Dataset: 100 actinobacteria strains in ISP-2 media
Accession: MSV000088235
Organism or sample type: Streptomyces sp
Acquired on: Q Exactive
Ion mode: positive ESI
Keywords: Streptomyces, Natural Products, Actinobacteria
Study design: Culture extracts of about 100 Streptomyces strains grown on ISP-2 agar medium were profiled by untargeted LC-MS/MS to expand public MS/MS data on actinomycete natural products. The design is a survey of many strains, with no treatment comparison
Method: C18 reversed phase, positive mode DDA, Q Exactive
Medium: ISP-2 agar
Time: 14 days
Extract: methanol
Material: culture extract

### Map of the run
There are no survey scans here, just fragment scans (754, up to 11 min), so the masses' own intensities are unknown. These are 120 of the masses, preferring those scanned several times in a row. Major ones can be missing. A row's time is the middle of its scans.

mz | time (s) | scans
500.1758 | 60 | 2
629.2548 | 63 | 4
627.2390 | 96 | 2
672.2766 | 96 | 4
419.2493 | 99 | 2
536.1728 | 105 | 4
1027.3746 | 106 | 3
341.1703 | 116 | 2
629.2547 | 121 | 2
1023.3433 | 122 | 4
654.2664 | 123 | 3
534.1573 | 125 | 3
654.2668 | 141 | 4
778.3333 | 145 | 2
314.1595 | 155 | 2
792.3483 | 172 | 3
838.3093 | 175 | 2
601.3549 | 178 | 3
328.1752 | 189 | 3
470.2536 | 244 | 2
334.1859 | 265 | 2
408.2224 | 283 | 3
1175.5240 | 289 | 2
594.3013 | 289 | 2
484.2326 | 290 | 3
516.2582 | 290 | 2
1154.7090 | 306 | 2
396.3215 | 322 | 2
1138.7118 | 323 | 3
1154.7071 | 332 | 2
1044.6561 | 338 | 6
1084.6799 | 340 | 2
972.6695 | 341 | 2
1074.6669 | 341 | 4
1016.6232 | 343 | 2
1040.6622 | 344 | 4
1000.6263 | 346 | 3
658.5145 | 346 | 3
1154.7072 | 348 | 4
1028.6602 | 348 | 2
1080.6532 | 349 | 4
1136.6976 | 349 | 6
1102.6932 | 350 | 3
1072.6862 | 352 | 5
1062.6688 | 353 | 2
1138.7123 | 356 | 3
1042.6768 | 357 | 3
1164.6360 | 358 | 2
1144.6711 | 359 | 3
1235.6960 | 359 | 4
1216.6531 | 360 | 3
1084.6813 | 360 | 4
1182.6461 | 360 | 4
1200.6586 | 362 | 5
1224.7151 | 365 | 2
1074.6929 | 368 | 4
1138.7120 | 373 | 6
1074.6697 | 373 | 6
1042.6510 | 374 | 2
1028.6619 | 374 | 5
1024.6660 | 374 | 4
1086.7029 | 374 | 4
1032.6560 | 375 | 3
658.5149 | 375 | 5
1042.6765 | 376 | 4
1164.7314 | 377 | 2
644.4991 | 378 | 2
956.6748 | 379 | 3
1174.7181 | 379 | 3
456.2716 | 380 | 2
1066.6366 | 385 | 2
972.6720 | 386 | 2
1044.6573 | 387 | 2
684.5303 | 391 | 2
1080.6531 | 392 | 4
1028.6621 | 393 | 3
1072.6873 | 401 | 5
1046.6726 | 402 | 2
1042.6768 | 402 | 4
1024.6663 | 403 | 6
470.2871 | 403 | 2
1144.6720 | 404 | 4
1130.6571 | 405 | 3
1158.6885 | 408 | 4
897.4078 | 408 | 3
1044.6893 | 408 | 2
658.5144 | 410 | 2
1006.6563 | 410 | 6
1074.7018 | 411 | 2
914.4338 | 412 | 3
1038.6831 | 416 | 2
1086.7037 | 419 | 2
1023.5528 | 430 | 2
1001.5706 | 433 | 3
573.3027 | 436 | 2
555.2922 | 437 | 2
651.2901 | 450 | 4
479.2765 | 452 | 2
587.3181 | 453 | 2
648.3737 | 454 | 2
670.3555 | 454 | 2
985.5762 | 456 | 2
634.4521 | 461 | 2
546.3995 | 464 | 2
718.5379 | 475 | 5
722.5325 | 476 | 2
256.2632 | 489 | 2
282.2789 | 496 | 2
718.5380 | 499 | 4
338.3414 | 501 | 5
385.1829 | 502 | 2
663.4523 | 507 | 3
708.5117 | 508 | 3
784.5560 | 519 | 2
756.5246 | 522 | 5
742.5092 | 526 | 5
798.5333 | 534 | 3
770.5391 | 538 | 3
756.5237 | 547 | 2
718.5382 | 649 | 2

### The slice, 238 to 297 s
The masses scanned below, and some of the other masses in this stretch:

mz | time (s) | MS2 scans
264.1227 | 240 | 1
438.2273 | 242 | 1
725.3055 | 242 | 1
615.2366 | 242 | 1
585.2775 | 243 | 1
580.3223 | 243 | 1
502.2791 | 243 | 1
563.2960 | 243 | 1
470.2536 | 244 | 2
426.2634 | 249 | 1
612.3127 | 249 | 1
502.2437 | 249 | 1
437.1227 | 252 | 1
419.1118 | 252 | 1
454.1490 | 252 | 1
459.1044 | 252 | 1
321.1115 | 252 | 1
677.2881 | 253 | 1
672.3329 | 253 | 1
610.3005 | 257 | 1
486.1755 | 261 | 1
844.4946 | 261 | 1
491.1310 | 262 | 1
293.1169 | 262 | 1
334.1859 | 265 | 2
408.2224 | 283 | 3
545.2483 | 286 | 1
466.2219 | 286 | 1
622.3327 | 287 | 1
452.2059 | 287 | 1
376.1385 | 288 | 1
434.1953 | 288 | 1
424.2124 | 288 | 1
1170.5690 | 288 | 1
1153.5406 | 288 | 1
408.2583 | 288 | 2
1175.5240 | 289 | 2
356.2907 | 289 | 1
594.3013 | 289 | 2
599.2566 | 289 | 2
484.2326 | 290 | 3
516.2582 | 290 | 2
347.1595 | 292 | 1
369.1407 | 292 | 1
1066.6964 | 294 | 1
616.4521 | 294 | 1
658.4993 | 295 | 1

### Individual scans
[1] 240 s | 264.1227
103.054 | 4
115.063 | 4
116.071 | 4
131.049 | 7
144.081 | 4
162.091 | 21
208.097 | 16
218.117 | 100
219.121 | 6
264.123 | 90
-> Likely formula C14H17NO4 ([M+H]+, ion C14H18NO4+).
Fragment ions: 131.049 C9H7O+; 162.091 C10H12NO+; 208.097 C11H14NO3+; 218.117 C13H16NO2+; 264.123 precursor
Candidates for C14H17NO4 [M+H]+, with the chance of each: O=C(O)C1CCCN1C(Cc1ccccc1)C(=O)O, p=0.20; something else, p=0.80

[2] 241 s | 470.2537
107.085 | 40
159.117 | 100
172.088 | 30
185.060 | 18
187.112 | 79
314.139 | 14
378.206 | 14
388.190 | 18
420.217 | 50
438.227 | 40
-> Ion formula C27H36NO6+; adduct and structure open.
Fragment ions: 107.085 C8H11+; 159.117 C12H15+; 172.088 C12H12O+•; 185.060 C12H9O2+; 187.112 C13H15O+; 314.139 C18H20NO4+; 378.206 C24H28NO3+; 388.190 C25H26NO3+; 420.217 C26H30NO4+; 438.227 C26H32NO5+

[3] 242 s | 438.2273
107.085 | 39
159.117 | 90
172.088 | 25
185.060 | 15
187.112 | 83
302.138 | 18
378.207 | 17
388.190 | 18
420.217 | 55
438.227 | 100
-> Ion formula C26H32NO5+; adduct and structure open.
Fragment ions: 107.085 C8H11+; 159.117 C12H15+; 172.088 C12H12O+•; 185.060 C12H9O2+; 187.112 C13H15O+; 302.138 C17H20NO4+; 378.207 C24H28NO3+; 388.190 C25H26NO3+; 420.217 C26H30NO4+; 438.227 precursor

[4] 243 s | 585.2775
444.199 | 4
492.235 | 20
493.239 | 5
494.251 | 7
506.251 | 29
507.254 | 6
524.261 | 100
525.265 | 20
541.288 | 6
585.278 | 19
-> Likely formula C29H42N2O9 ([M+Na]+, ion C29H42N2NaO9+).
Fragment ions: 444.199 C22H31NNaO7+; 506.251 C28H37NNaO6+; 524.261 C28H39NNaO7+; 541.288 C28H42N2NaO7+; 585.278 precursor

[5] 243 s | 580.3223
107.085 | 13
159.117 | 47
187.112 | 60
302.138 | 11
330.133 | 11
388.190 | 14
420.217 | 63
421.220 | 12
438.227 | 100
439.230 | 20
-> Appears at about the same time as scan 4, and the two masses fit one molecule, C29H42N2O9, as [M+Na]+ there and [M+NH4]+ here. So this ion is probably C29H46N3O9+.
Fragment ions: 107.085 C8H11+; 159.117 C12H15+; 187.112 C13H15O+; 302.138 C17H20NO4+; 330.133 C18H20NO5+; 420.217 C26H30NO4+; 438.227 C26H32NO5+

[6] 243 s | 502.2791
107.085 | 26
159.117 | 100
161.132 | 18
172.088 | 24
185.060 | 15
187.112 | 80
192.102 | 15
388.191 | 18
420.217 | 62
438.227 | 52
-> [M+H]+ of C28H39NO7; a weak lead is COC1C=CC=C(C)C(=O)NC2=CC(=O)C(C)=C(CC(C)CC(OC)C(O)C(C)C=C(C)C1O)C2=O or something close to it.
Fragment ions: 107.085 C8H11+; 159.117 C12H15+; 161.132 C12H17+; 172.088 C12H12O+•; 185.060 C12H9O2+; 187.112 C13H15O+; 192.102 C11H14NO2+; 388.191 C25H26NO3+; 420.217 C26H30NO4+; 438.227 C26H32NO5+

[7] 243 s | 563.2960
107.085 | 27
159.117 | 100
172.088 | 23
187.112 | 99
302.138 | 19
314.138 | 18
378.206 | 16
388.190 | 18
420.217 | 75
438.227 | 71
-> Comes out with scan 4, and the two masses fit one molecule, C29H42N2O9, as [M+Na]+ there and [M+H]+ here. So this ion is probably C29H43N2O9+.
Fragment ions: 107.085 C8H11+; 159.117 C12H15+; 172.088 C12H12O+•; 187.112 C13H15O+; 302.138 C17H20NO4+; 314.138 C18H20NO4+; 420.217 C26H30NO4+; 438.227 C26H32NO5+
Candidates for C29H42N2O9 [M+H]+, with the chance of each: COC1C=CC=C(C)C(O)=Nc2cc(O)cc(c2O)C(OC)C(C)CC(OC)C(O)C(C)C=C(C)C1OC(N)=O, p=0.11; COC1=C2CC(C)CC(OC)C(O)C(C)C=C(C)C(OC(N)=O)C(OC)C=CC=C(C)C(=O)NC(=CC1O)C2=O, p=0.07; something else, p=0.82

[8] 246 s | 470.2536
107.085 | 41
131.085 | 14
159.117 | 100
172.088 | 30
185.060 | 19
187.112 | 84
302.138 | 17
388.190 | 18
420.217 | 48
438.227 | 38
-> Ion formula C27H36NO6+; adduct and structure open.
Fragment ions: 107.085 C8H11+; 131.085 C10H11+; 159.117 C12H15+; 172.088 C12H12O+•; 185.060 C12H9O2+; 187.112 C13H15O+; 302.138 C17H20NO4+; 388.190 C25H26NO3+; 420.217 C26H30NO4+; 438.227 C26H32NO5+

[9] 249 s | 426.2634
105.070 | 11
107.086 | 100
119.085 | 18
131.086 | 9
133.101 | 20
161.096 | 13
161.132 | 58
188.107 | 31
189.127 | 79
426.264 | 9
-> Ion formula C26H36NO4+; adduct and structure open.
Fragment ions: 105.070 C8H9+; 107.086 C8H11+; 119.085 C9H11+; 131.086 C10H11+; 133.101 C10H13+; 161.096 C11H13O+; 161.132 C12H17+; 188.107 C12H14NO+; 189.127 C13H17O+; 426.264 precursor

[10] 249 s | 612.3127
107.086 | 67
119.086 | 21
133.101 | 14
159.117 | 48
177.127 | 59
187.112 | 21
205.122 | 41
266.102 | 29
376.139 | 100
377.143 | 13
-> Tentative composition C30H42N7O7+. Another ion of the same compound would help confirm this.
Fragment ions: 107.086 C8H11+; 119.086 C9H11+; 133.101 C10H13+; 159.117 C12H15+; 177.127 C12H17O+; 187.112 C13H15O+; 205.122 C13H17O2+

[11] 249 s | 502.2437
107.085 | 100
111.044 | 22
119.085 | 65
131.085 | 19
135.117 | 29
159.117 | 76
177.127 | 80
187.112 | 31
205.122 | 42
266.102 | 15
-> Tentative composition C27H36NO8+. Another ion of the same compound would help confirm this.
Fragment ions: 107.085 C8H11+; 111.044 C6H7O2+; 119.085 C9H11+; 131.085 C10H11+; 135.117 C10H15+; 159.117 C12H15+; 177.127 C12H17O+; 187.112 C13H15O+; 205.122 C13H17O2+; 266.102 C13H16NO5+

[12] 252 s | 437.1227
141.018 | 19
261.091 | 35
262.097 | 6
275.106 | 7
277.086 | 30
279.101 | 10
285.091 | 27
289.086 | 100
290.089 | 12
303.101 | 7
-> Likely formula C24H20O8 ([M+H]+, ion C24H21O8+). Class: Benzene and substituted derivatives.
Fragment ions: 141.018 C6H5O4+; 261.091 C18H13O2+; 275.106 C19H15O2+; 277.086 C18H13O3+; 279.101 C18H15O3+; 285.091 C20H13O2+; 289.086 C19H13O3+; 303.101 C20H15O3+
Candidates for C24H20O8 [M+H]+, with the chance of each: Terfestatin C, O=C(O)C1=CC(O)C(O)C(Oc2c(-c3ccccc3)cc(O)c(-c3ccccc3)c2O)O1, p=0.08; O=C(O)C1=CC(O)C(O)C(Oc2cc(-c3ccccc3)c(O)c(O)c2-c2ccccc2)O1 (in silico), p=0.06; something else, p=0.86

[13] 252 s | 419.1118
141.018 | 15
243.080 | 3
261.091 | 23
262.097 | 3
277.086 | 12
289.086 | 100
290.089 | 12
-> Tentative composition C24H19O7+. Another ion of the same compound would help confirm this.
Fragment ions: 141.018 C6H5O4+; 261.091 C18H13O2+; 277.086 C18H13O3+; 289.086 C19H13O3+

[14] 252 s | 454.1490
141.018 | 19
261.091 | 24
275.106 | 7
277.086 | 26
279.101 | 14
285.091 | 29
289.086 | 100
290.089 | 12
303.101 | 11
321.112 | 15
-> Comes out with scan 12, and together they fit one molecule, C24H20O8, as [M+H]+ there and [M+NH4]+ here. So this ion is probably C24H24NO8+.
Fragment ions: 141.018 C6H5O4+; 261.091 C18H13O2+; 275.106 C19H15O2+; 277.086 C18H13O3+; 279.101 C18H15O3+; 285.091 C20H13O2+; 289.086 C19H13O3+; 303.101 C20H15O3+; 321.112 C20H17O4+
Candidates for C24H20O8 [M+NH4]+, with the chance of each: Terfestatin C, O=C(O)C1=CC(O)C(O)C(Oc2c(-c3ccccc3)cc(O)c(-c3ccccc3)c2O)O1, p=0.08; O=C(O)C1=CC(O)C(O)C(Oc2cc(-c3ccccc3)c(O)c(O)c2-c2ccccc2)O1 (in silico), p=0.04; something else, p=0.88

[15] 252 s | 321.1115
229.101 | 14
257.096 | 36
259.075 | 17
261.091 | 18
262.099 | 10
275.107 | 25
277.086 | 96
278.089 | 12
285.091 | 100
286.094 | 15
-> Likely formula C20H16O4 ([M+H]+, ion C20H17O4+).
Fragment ions: 229.101 C18H13+; 257.096 C19H13O+; 259.075 C18H11O2+; 261.091 C18H13O2+; 275.107 C19H15O2+; 277.086 C18H13O3+; 285.091 C20H13O2+

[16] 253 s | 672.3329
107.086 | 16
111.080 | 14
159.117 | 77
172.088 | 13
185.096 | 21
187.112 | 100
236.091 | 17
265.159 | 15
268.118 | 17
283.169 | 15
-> Low-mass fragments fit 159.117 C12H15+, 107.086 C8H11+. Candidate ion formulas, none certain: C43H46NO6+ 0.30. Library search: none.

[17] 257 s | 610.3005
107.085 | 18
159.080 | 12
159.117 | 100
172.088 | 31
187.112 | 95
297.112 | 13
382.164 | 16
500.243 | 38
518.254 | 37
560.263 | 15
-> Tentative composition C34H44NO9+.
Fragment ions: 107.085 C8H11+; 159.080 C11H11O+; 159.117 C12H15+; 172.088 C12H12O+•; 187.112 C13H15O+; 297.112 C18H17O4+; 382.164 C22H24NO5+; 500.243 C31H34NO5+; 518.254 C31H36NO6+; 560.263 C33H38NO7+

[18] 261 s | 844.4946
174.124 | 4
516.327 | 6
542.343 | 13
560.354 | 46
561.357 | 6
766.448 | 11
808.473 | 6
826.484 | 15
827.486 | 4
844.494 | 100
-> Neutral losses: H2O to 826.484, 2 H2O to 808.473, C6H6 to 766.448. No confident formula. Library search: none.

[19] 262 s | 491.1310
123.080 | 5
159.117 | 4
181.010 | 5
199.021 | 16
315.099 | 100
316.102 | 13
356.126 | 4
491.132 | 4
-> Likely Echoside B, COc1c(-c2ccccc2)cc(OC2OC(C(=O)O)C(O)C(O)C2O)c(-c2ccccc2)c1O or a close isomer (C25H24O9, [M+Na]+).
Fragment ions: 123.080 C8H11O+; 159.117 C12H15+; 181.010 C6H6NaO5+; 199.021 C6H8NaO6+; 315.099 C19H16NaO3+; 491.132 precursor
Candidates for C25H24O9 [M+Na]+, with the chance of each: Echoside B, COc1c(-c2ccccc2)cc(OC2OC(C(=O)O)C(O)C(O)C2O)c(-c2ccccc2)c1O, p=0.15; something else, p=0.85

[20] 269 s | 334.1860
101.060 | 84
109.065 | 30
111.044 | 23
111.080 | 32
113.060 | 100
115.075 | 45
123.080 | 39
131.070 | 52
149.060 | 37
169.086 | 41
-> Likely formula C15H24O7 ([M+NH4]+, ion C15H28NO7+).
Fragment ions: 101.060 C5H9O2+; 109.065 C7H9O+; 111.044 C6H7O2+; 111.080 C7H11O+; 113.060 C6H9O2+; 115.075 C6H11O2+; 123.080 C8H11O+; 131.070 C6H11O3+; 149.060 C9H9O2+; 169.086 C9H13O3+

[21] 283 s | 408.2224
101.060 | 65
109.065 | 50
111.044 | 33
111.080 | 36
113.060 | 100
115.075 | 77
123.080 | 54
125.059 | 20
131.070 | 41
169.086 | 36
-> Likely formula C18H30O9 ([M+NH4]+, ion C18H34NO9+).
Fragment ions: 101.060 C5H9O2+; 109.065 C7H9O+; 111.044 C6H7O2+; 111.080 C7H11O+; 113.060 C6H9O2+; 115.075 C6H11O2+; 123.080 C8H11O+; 125.059 C7H9O2+; 131.070 C6H11O3+; 169.086 C9H13O3+

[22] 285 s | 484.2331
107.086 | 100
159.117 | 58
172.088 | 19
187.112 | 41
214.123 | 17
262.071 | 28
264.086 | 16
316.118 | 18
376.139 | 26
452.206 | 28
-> Ion formula C27H34NO7+; adduct and structure open.
Fragment ions: 107.086 C8H11+; 159.117 C12H15+; 172.088 C12H12O+•; 187.112 C13H15O+; 214.123 C14H16NO+; 262.071 C13H12NO5+; 264.086 C13H14NO5+; 316.118 C17H18NO5+; 376.139 C19H22NO7+; 452.206 C26H30NO6+

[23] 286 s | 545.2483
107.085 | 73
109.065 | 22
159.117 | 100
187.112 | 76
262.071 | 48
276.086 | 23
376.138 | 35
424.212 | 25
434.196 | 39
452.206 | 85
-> [M+H]+ of C28H36N2O9; a weak lead is COC1C=CC=C(C)C(=O)NC2=CC(=O)C(=O)C(=C2O)C2OC(C(C)C=C(C)C1OC(N)=O)C(OC)CC2C or something close to it.
Fragment ions: 107.085 C8H11+; 109.065 C7H9O+; 159.117 C12H15+; 187.112 C13H15O+; 262.071 C13H12NO5+; 276.086 C14H14NO5+; 376.138 C19H22NO7+; 424.212 C25H30NO5+; 434.196 C26H28NO5+; 452.206 C26H30NO6+

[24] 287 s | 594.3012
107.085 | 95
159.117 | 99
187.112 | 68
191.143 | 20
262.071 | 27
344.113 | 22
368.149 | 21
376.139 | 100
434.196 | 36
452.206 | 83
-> Likely formula C29H40N2O10 ([M+NH4]+, ion C29H44N3O10+).
Fragment ions: 107.085 C8H11+; 159.117 C12H15+; 187.112 C13H15O+; 191.143 C13H19O+; 262.071 C13H12NO5+; 344.113 C18H18NO6+; 376.139 C19H22NO7+; 434.196 C26H28NO5+; 452.206 C26H30NO6+

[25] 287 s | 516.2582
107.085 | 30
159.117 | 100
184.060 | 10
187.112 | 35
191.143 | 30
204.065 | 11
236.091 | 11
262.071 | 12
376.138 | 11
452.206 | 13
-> Ion formula C28H38NO8+; adduct and structure open.
Fragment ions: 107.085 C8H11+; 159.117 C12H15+; 184.060 C8H10NO4+; 187.112 C13H15O+; 191.143 C13H19O+; 204.065 C11H10NO3+; 236.091 C12H14NO4+; 262.071 C13H12NO5+; 376.138 C19H22NO7+; 452.206 C26H30NO6+

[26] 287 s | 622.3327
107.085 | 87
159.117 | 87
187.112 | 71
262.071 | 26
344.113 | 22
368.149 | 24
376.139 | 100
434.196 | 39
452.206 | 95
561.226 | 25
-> Tentative composition C31H48N3O10+.
Fragment ions: 107.085 C8H11+; 159.117 C12H15+; 187.112 C13H15O+; 262.071 C13H12NO5+; 344.113 C18H18NO6+; 376.139 C19H22NO7+; 452.206 C23H32O9+•
Candidates, with the chance of each: COC1C=CC=C(C)C(=O)Nc2cc(O)c(NCC(O)CO)c(c2O)CC(C)CC(OC)C(O)C(C)C=C(C)C1OC(N)=O as [M+H]+, p=0.25; COC1=C2C(=O)C(=CC1=O)NC(=O)C(C)=CC=CC(OC)C(OC(N)=O)C(C)=CC(C)C(OC)C(OC)CC(C)C2OC as [M+NH4]+, p=0.04; something else, p=0.71

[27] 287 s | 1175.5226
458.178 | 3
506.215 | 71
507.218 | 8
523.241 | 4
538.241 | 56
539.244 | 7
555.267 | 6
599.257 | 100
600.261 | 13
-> Appears at about the same time as scan 24, and the two masses fit one molecule, C29H40N2O10, as [M+NH4]+ there and [2M+Na]+ here. So this ion is probably C58H80N4NaO20+.

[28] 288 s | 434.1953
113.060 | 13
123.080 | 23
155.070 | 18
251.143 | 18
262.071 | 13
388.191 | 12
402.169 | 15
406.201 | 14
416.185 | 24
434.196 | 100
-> Tentative composition C26H28NO5+.
Fragment ions: 113.060 C6H9O2+; 123.080 C8H11O+; 155.070 C8H11O3+; 251.143 C18H19O+; 262.071 C13H12NO5+; 388.191 C25H26NO3+; 402.169 C25H24NO4+; 406.201 C25H28NO4+; 416.185 C26H26NO4+; 434.196 precursor

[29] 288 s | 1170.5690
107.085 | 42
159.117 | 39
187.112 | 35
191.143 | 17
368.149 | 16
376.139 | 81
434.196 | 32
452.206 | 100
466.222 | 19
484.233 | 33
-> Appears at about the same time as scan 24, and the two masses fit one molecule, C29H40N2O10, as [M+NH4]+ there and [2M+NH4]+ here. That would make the ion C58H84N5O20+.
Fragment ions: 107.085 C8H11+; 159.117 C12H15+; 187.112 C13H15O+; 191.143 C13H19O+

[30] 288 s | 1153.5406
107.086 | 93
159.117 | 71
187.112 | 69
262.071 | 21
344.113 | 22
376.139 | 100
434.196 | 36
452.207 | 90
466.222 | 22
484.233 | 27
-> Comes out with scan 24, and the two masses fit one molecule, C29H40N2O10, as [M+NH4]+ there and [2M+H]+ here. That would make the ion C58H81N4O20+.
Fragment ions: 107.086 C8H11+; 159.117 C12H15+; 187.112 C13H15O+; 262.071 C13H12NO5+; 344.113 C18H18NO6+; 376.139 C19H22NO7+; 484.233 C27H34NO7+

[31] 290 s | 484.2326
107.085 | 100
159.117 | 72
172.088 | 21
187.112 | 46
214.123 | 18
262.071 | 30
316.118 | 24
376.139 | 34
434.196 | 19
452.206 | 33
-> Ion formula C27H34NO7+; adduct and structure open.
Fragment ions: 107.085 C8H11+; 159.117 C12H15+; 172.088 C12H12O+•; 187.112 C13H15O+; 214.123 C14H16NO+; 262.071 C13H12NO5+; 316.118 C17H18NO5+; 376.139 C19H22NO7+; 434.196 C26H28NO5+; 452.206 C26H30NO6+

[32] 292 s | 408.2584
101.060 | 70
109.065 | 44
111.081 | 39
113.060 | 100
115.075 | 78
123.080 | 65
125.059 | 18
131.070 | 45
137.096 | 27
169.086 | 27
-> Likely formula C19H34O8 ([M+NH4]+, ion C19H38NO8+).
Fragment ions: 101.060 C5H9O2+; 109.065 C7H9O+; 111.081 C7H11O+; 113.060 C6H9O2+; 115.075 C6H11O2+; 123.080 C8H11O+; 125.059 C7H9O2+; 131.070 C6H11O3+; 137.096 C9H13O+; 169.086 C9H13O3+

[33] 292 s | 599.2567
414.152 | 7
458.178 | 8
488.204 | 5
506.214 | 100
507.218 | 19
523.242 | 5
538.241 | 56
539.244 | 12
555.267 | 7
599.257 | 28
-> Elutes with scan 24, and the two masses fit one molecule, C29H40N2O10, as [M+NH4]+ there and [M+Na]+ here. The ion is then C29H40N2NaO10+.
Fragment ions: 414.152 C20H25NNaO7+; 538.241 C28H37NNaO8+; 555.267 C28H40N2NaO8+; 599.257 precursor
Candidates for C29H40N2O10 [M+Na]+, with the chance of each: Geldanamycin B, COC1=C2CC(C)CC(OC)C(O)C(C)C=C(C)C(OC(N)=O)C(OC)C=CC=C(C)C(=O)NC(=C2O)C(=O)C1=O, p=0.08; COC1=C2CC(C)CC(OC)C(O)C(C)(O)C=C(C)C(OC(N)=O)C(OC)C=CC=C(C)C(=O)NC(=CC1=O)C2=O, p=0.07; something else, p=0.85

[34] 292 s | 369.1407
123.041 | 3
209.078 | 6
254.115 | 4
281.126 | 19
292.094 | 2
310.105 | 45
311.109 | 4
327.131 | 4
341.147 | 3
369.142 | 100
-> Likely formula C18H22N2O5 ([M+Na]+, ion C18H22N2NaO5+). Another ion of the same compound would help confirm this.
Fragment ions: 123.041 C5H8NaO2+; 209.078 C9H14NaO4+; 254.115 C14H17NNaO2+; 281.126 C15H18N2NaO2+; 292.094 C16H15NNaO3+; 310.105 C16H17NNaO4+; 327.131 C16H20N2NaO4+; 341.147 C17H22N2NaO4+; 369.142 precursor

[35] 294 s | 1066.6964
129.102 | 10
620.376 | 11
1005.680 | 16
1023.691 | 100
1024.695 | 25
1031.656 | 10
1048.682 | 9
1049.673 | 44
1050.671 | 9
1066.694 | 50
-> Likely formula C50H91N13O12 ([M+H]+, ion C50H92N13O12+).
Fragment ions: 129.102 C6H13N2O+; 1005.680 C49H89N12O10+; 1023.691 C49H91N12O11+; 1031.656 C50H87N12O11+; 1048.682 C50H90N13O11+; 1049.673 C50H89N12O12+; 1050.671 C49H88N13O12+; 1066.694 precursor

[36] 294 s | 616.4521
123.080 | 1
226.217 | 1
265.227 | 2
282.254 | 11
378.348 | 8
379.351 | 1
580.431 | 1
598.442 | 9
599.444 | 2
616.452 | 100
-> Neutral losses: H2O to 598.442, 2 H2O to 580.431. Candidate ion formulas, none certain: C32H62N3O8+ 0.80. Top candidate: [M+H]+ of C32H61N3O8. Assuming C32H62N3O8+: fragments: 598.442 C32H60N3O7+, 580.431 C32H58N3O6+, 378.348 C23H44N3O+, 282.254 C16H32N3O+, 265.227 C16H29N2O+, 226.217 C14H28NO+, 123.080 C8H11O+. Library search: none.

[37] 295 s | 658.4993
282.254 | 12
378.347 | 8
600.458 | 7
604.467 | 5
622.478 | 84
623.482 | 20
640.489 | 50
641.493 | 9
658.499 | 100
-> Neutral losses: H2O to 640.489, 2 H2O to 622.478. No confident formula. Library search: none.

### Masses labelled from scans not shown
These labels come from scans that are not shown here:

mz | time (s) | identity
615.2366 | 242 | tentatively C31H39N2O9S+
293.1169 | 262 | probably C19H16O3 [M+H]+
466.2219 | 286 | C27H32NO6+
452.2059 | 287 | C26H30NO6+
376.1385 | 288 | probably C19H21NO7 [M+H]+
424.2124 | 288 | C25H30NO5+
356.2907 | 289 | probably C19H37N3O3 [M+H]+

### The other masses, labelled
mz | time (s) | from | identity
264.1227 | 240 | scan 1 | probably C14H17NO4 [M+H]+
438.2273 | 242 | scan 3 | C26H32NO5+
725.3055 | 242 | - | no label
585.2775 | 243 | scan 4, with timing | probably [M+Na]+ of the molecule that gives 563.2960 (C29H42N2O9)
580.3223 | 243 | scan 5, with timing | probably [M+NH4]+ of the molecule that gives 563.2960 (C29H42N2O9)
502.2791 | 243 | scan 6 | tentatively COC1C=CC=C(C)C(=O)NC2=CC(=O)C(C)=C(CC(C)CC(OC)C(O)C(C)C=C(C)C1O)C2=O or an isomer, C28H39NO7 [M+H]+
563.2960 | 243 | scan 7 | probably C29H42N2O9 [M+H]+
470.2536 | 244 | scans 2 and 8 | C27H36NO6+
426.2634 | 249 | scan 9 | C26H36NO4+
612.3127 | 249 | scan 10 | tentatively C30H42N7O7+
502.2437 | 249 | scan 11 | tentatively C27H36NO8+
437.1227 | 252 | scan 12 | probably C24H20O8 [M+H]+
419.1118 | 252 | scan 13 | tentatively C24H19O7+
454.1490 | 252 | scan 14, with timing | probably [M+NH4]+ of the molecule that gives 437.1227 (C24H20O8)
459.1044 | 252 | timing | probably [M+Na]+ of the molecule that gives 437.1227 (C24H20O8)
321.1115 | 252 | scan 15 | probably C20H16O4 [M+H]+
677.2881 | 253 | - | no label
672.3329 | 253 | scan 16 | no label
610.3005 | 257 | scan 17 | tentatively C34H44NO9+
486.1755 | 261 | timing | probably [M+NH4]+ of the molecule that gives 491.1310 (likely Echoside B or an isomer)
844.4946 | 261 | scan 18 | no label
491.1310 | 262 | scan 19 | likely Echoside B or an isomer, C25H24O9 [M+Na]+
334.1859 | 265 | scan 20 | probably C15H24O7 [M+NH4]+
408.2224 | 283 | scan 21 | probably C18H30O9 [M+NH4]+
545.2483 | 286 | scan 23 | tentatively COC1C=CC=C(C)C(=O)NC2=CC(=O)C(=O)C(=C2O)C2OC(C(C)C=C(C)C1OC(N)=O)C(OC)CC2C or an isomer, C28H36N2O9 [M+H]+
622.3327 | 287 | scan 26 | tentatively C31H48N3O10+
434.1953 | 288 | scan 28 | tentatively C26H28NO5+
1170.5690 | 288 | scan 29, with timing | probably [2M+NH4]+ of the molecule that gives 594.3013 (C29H40N2O10)
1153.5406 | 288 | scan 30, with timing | probably [2M+H]+ of the molecule that gives 594.3013 (C29H40N2O10)
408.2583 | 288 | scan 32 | probably C19H34O8 [M+NH4]+
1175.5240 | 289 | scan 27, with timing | probably [2M+Na]+ of the molecule that gives 594.3013 (C29H40N2O10)
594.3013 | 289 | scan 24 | probably C29H40N2O10 [M+NH4]+
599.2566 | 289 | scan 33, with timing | probably [M+Na]+ of the molecule that gives 594.3013 (C29H40N2O10)
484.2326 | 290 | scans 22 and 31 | C27H34NO7+
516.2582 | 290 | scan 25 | C28H38NO8+
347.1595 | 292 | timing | probably [M+H]+ of the molecule that gives 369.1407 (C18H22N2O5)
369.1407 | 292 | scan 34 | probably C18H22N2O5 [M+Na]+
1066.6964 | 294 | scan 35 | probably C50H91N13O12 [M+H]+
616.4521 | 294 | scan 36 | no label
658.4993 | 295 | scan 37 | no label

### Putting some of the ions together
- At 243 s, 3 masses probably come from one molecule, C29H42N2O9: 563.2960 [M+H]+, 585.2775 [M+Na]+ and 580.3223 [M+NH4]+.
- At 252 s, 3 masses probably come from one molecule, C24H20O8: 437.1227 [M+H]+, 459.1044 [M+Na]+ and 454.1490 [M+NH4]+.
- At 262 s, 2 masses probably come from one molecule, likely Echoside B or an isomer (C25H24O9): 491.1310 [M+Na]+ and 486.1755 [M+NH4]+.
- At 289 s, 5 masses probably come from one molecule, C29H40N2O10: 594.3013 [M+NH4]+, 599.2566 [M+Na]+, 1153.5406 [2M+H]+, 1175.5240 [2M+Na]+ and 1170.5690 [2M+NH4]+.
- At 292 s, 2 masses probably come from one molecule, C18H22N2O5: 369.1407 [M+Na]+ and 347.1595 [M+H]+.